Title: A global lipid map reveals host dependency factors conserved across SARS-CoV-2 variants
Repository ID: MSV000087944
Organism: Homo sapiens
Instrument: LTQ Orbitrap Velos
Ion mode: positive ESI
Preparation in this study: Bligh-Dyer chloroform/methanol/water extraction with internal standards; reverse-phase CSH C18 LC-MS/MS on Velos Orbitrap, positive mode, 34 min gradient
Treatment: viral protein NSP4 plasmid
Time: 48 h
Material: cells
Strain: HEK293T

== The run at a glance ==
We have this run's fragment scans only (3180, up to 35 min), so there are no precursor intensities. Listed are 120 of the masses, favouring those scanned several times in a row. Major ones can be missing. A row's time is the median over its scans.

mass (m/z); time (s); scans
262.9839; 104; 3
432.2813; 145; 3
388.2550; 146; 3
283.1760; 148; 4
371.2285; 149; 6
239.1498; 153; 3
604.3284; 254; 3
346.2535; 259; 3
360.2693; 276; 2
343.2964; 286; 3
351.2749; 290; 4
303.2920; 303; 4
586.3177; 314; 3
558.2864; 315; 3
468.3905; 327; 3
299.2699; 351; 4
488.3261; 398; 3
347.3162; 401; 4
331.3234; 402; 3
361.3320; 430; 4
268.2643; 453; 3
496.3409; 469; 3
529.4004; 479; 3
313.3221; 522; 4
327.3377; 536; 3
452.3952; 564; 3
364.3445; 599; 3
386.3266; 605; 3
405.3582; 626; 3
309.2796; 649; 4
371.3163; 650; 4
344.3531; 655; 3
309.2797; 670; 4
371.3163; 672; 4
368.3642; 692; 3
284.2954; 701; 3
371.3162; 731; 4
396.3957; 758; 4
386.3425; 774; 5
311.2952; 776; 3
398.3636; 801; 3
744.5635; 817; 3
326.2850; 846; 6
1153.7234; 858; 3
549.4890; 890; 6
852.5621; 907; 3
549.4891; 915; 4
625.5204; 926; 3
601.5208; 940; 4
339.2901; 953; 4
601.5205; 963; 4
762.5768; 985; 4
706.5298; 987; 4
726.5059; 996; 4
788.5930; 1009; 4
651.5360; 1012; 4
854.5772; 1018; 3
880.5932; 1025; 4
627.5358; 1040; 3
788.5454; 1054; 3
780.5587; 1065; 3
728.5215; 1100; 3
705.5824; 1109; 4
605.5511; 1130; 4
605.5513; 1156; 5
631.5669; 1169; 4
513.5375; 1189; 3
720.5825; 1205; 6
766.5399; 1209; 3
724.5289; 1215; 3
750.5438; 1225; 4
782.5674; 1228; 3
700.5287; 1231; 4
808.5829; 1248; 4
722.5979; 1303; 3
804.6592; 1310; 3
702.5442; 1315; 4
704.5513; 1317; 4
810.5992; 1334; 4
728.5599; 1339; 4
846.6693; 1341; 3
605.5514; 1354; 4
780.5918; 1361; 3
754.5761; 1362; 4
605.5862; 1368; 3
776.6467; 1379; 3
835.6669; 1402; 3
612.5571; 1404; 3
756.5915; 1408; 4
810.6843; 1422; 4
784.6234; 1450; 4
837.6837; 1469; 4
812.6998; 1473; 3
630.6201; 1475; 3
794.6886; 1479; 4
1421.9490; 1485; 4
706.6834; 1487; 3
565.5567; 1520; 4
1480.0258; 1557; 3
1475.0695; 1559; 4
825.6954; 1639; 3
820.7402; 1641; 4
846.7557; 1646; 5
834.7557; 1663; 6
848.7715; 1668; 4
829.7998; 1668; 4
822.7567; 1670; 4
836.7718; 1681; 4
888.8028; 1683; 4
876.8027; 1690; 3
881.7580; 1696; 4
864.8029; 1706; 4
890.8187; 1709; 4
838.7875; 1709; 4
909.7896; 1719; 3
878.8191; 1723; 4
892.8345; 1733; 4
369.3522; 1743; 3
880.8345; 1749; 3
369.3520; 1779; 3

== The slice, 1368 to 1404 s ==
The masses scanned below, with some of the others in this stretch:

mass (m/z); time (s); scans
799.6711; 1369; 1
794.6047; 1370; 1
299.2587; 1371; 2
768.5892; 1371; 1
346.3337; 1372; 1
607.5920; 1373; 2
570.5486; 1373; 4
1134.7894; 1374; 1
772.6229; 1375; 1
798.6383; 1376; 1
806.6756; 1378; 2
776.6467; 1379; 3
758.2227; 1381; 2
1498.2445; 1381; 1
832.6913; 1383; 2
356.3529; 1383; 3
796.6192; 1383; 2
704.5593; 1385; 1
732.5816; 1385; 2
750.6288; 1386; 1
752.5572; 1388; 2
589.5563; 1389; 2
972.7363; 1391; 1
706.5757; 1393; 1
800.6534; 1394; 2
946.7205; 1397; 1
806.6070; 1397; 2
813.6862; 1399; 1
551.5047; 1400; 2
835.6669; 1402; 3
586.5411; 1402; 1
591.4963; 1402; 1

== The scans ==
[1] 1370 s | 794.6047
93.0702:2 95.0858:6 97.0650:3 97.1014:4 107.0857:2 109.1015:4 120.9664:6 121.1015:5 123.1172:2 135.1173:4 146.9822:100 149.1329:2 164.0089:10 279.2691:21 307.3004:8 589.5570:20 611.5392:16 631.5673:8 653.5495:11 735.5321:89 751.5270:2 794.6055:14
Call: A weak lead: PC O-36:2, C44H86NO7P, [M+Na]+.
Peaks: m/z 95.0858 C7H11+; m/z 109.1015 C8H13+; m/z 121.1015 C9H13+; m/z 146.9822 C2H5NaO4P+; m/z 164.0089 C2H8NNaO4P+; m/z 279.2691 C19H35O+; m/z 307.3004 C21H39O+; m/z 589.5570 C39H73O3+; m/z 631.5673 C41H75O4+; m/z 735.5321 C41H77NaO7P+; m/z 794.6055 precursor

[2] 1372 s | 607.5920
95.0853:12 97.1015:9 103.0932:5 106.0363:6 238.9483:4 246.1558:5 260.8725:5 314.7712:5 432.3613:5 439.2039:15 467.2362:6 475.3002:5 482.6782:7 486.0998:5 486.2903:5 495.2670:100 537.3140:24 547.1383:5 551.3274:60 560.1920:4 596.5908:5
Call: Small ions: 97.1015 C7H13+, 95.0853 C7H11+. No formula scored well. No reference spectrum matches.

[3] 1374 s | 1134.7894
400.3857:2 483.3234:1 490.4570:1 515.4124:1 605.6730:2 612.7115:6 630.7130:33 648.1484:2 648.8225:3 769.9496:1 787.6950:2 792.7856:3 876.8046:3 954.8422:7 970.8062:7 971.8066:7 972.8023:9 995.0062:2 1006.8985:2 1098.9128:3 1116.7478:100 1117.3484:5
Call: Tentative composition C60H112NO18+. A better scan would help confirm this.

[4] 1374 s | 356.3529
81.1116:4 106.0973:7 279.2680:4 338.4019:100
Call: Ion formula C22H46NO2+; adduct and structure open. Some main peaks are unassigned, so the spectrum may be mixed.

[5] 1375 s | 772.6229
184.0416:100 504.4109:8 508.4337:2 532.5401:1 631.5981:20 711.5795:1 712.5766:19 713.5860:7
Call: Appears at about the same time as scan 1, and together they fit one molecule, C44H86NO7P, as [M+Na]+ there and [M+H]+ here. The ion is then C44H87NO7P+.

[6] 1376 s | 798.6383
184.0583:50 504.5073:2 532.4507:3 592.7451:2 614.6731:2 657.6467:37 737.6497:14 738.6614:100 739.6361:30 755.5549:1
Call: Tentative composition C46H89NO7P+.

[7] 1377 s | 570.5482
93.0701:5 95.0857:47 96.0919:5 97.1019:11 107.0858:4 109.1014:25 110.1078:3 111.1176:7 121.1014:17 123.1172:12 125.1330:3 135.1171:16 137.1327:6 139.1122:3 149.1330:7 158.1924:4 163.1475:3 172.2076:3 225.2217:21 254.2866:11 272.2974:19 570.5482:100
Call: Tentative composition C35H72NO4+. A better scan would help confirm this.
Peaks: m/z 93.0701 C7H9+; m/z 95.0857 C7H11+; m/z 97.1019 C7H13+; m/z 107.0858 C8H11+; m/z 109.1014 C8H13+; m/z 111.1176 C8H15+; m/z 121.1014 C9H13+; m/z 123.1172 C9H15+; m/z 125.1330 C9H17+; m/z 135.1171 C10H15+; m/z 137.1327 C10H17+; m/z 139.1122 C9H15O+; m/z 149.1330 C11H17+; m/z 225.2217 C15H29O+; m/z 570.5482 precursor

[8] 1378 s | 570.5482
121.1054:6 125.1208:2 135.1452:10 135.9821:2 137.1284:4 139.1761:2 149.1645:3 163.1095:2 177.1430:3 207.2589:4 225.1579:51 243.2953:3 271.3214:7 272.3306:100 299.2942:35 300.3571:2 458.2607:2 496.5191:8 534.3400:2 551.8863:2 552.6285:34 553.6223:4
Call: Tentative composition C35H72NO4+. A better scan would help confirm this. Some main peaks are unassigned, so the spectrum may be mixed.

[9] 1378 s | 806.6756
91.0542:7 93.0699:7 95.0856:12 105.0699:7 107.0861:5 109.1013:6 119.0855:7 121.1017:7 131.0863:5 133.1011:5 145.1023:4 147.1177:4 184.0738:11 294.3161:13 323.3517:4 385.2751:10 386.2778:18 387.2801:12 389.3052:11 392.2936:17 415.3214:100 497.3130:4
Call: Small ions: 133.1011 C10H13+, 121.1017 C9H13+, 119.0855 C9H11+, 109.1013 C8H13+, 105.0699 C8H9+, 95.0856 C7H11+, 93.0699 C7H9+, 91.0542 C7H7+. No formula scored well. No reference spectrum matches.

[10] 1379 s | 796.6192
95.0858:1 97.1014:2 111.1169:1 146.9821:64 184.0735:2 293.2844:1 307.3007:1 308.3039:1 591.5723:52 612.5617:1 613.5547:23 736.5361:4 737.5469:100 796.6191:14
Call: Tentative composition C44H88NNaO7P+.
Peaks: m/z 146.9821 C2H5NaO4P+; m/z 591.5723 C39H75O3+; m/z 613.5547 C39H74NaO3+; m/z 737.5469 C41H79NaO7P+; m/z 796.6191 precursor

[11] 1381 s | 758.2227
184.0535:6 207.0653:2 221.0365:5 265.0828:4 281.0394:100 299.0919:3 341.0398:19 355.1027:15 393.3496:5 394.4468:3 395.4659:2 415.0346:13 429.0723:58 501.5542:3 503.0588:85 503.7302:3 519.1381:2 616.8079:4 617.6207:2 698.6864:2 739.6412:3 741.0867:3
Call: Likely siloxane background ion. A better scan would help confirm this.

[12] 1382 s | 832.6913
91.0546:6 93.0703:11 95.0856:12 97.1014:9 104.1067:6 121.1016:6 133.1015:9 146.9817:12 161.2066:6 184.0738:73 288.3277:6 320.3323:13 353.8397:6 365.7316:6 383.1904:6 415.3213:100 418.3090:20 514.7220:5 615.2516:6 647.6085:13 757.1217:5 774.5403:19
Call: Small ions: 133.1015 C10H13+, 121.1016 C9H13+, 97.1014 C7H13+, 95.0856 C7H11+, 93.0703 C7H9+, 91.0546 C7H7+. No formula scored well. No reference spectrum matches.

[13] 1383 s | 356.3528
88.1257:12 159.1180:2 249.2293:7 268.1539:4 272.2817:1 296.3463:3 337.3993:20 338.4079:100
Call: Ion formula C22H46NO2+; adduct and structure open. Some main peaks are unassigned, so the spectrum may be mixed.

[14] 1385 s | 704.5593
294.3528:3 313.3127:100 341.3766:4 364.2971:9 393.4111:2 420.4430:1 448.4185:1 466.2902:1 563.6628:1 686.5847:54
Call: Tentative composition C39H79NO7P+. A better scan would help confirm this.

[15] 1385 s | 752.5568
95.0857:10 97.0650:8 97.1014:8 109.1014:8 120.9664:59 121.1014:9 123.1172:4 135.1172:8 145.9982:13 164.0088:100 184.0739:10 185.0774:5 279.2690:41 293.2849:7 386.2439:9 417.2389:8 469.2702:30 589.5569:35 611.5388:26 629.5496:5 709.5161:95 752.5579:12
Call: Tentative composition C41H80NNaO7P+. Likely class: Glycerophospholipids. A better scan would help confirm this.
Peaks: m/z 95.0857 C7H11+; m/z 97.0650 C6H9O+; m/z 97.1014 C7H13+; m/z 109.1014 C8H13+; m/z 121.1014 C9H13+; m/z 123.1172 C9H15+; m/z 135.1172 C10H15+; m/z 145.9982 C2H6NNaO3P+; m/z 164.0088 C2H8NNaO4P+; m/z 279.2690 C19H35O+; m/z 293.2849 C20H37O+; m/z 386.2439 C18H38NNaO4P+; m/z 417.2389 C19H39NaO6P+; m/z 469.2702 C23H43NaO6P+; m/z 589.5569 C39H73O3+; m/z 611.5388 C39H72NaO3+; m/z 629.5496 C39H74NaO4+; m/z 709.5161 C39H75NaO7P+; m/z 752.5579 precursor

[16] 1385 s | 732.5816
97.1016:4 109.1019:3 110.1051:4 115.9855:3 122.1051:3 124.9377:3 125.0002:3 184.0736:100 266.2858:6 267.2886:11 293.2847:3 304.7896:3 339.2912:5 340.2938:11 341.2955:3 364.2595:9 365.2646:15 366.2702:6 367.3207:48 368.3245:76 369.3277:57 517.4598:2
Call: Tentative composition C41H81NO7P+. What was isolated is the M+2 isotope of that ion.

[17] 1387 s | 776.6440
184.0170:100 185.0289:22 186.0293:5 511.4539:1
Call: A weak lead: PC O-36:1, C44H88NO7P, [M+H]+. What was isolated is the M+2 isotope of that ion.

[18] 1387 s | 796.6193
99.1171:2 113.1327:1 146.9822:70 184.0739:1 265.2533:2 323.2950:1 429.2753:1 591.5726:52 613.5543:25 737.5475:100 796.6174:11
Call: Tentative composition C44H88NNaO7P+.
Peaks: m/z 146.9822 C2H5NaO4P+; m/z 591.5726 C39H75O3+; m/z 613.5543 C39H74NaO3+; m/z 737.5475 C41H79NaO7P+; m/z 796.6174 precursor

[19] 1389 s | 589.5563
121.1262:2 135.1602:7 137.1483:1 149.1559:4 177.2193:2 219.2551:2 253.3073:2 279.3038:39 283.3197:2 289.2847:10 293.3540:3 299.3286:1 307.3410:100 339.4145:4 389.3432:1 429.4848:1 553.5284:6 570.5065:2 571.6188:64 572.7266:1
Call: Ion formula C39H73O3+; adduct and structure open. A better scan would help confirm this. Some main peaks are unassigned, so the spectrum may be mixed.

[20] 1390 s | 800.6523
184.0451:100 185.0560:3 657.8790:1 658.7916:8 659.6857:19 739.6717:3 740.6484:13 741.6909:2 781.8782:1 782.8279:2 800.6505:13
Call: Tentative composition C46H91NO7P+. A better scan would help confirm this.

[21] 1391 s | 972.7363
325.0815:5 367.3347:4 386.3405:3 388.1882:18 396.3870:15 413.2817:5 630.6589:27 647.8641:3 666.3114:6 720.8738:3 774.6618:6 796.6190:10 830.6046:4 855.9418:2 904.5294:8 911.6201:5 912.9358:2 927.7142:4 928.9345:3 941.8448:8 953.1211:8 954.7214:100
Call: Tentative composition C54H102NO13+.

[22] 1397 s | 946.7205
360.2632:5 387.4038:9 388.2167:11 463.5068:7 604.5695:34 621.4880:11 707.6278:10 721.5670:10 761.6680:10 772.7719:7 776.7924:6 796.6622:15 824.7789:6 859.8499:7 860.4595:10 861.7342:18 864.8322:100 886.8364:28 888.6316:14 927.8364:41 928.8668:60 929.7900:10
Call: Tentative composition C52H100NO13+. A better scan would help confirm this. Some main peaks are unassigned, so the spectrum may be mixed.

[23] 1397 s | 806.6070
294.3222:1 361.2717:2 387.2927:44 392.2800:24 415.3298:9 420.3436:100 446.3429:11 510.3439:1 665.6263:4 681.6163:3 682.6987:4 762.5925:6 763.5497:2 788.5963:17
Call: Tentative composition C47H85NO7P+. A better scan would help confirm this.

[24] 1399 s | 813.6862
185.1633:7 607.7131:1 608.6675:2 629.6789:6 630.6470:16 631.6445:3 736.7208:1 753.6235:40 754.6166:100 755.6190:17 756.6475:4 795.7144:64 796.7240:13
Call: Tentative composition C47H94N2O6P+. A better scan would help confirm this.

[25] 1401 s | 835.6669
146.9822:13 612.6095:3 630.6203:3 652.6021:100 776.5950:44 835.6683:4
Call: [M+Na]+ of SM 42:2;O2, C47H93N2O6P.
Peaks: m/z 146.9822 C2H5NaO4P+; m/z 776.5950 C44H84NNaO6P+; m/z 835.6683 precursor

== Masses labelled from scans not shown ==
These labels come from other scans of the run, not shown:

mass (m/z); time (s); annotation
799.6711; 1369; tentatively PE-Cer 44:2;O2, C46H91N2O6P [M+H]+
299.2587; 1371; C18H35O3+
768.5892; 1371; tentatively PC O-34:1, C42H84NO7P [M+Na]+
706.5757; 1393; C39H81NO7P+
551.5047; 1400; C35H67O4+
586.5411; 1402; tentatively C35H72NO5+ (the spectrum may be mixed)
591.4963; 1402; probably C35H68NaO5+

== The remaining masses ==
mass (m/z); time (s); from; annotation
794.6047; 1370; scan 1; tentatively PC O-36:2, C44H86NO7P [M+Na]+
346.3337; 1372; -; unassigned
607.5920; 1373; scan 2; unassigned
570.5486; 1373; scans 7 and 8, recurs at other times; tentatively C35H72NO4+ (perhaps background, or a peak's tail)
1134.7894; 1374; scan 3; tentatively C60H112NO18+
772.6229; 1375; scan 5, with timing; probably [M+H]+ of the molecule that gives 794.6047 (tentatively PC O-36:2)
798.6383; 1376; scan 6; tentatively C46H89NO7P+
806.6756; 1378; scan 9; unassigned
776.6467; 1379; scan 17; perhaps an isotope peak of C44H89NO7P+
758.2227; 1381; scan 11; probably a siloxane background ion
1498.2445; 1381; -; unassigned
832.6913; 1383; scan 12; unassigned
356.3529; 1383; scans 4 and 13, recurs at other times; probably C22H46NO2+ (the spectrum may be mixed) (perhaps background, or a peak's tail)
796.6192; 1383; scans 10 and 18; tentatively C44H88NNaO7P+
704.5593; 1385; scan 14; tentatively C39H79NO7P+
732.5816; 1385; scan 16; perhaps an isotope peak of C41H81NO7P+
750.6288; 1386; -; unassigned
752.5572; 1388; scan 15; tentatively C41H80NNaO7P+
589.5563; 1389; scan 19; probably C39H73O3+ (the spectrum may be mixed)
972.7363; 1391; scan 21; tentatively C54H102NO13+
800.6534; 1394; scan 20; tentatively C46H91NO7P+
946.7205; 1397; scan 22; tentatively C52H100NO13+ (the spectrum may be mixed)
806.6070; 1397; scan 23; tentatively C47H85NO7P+
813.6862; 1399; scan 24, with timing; probably [M+H]+ of the molecule that gives 835.6669 (SM 42:2;O2)
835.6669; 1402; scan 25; SM 42:2;O2, C47H93N2O6P [M+Na]+

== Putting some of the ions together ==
- At 1370 s, 2 masses probably come from one molecule, tentatively PC O-36:2 (C44H86NO7P): 794.6047 [M+Na]+ and 772.6229 [M+H]+.
- At 1402 s, 2 masses probably come from one molecule, SM 42:2;O2 (C47H93N2O6P): 835.6669 [M+Na]+ and 813.6862 [M+H]+.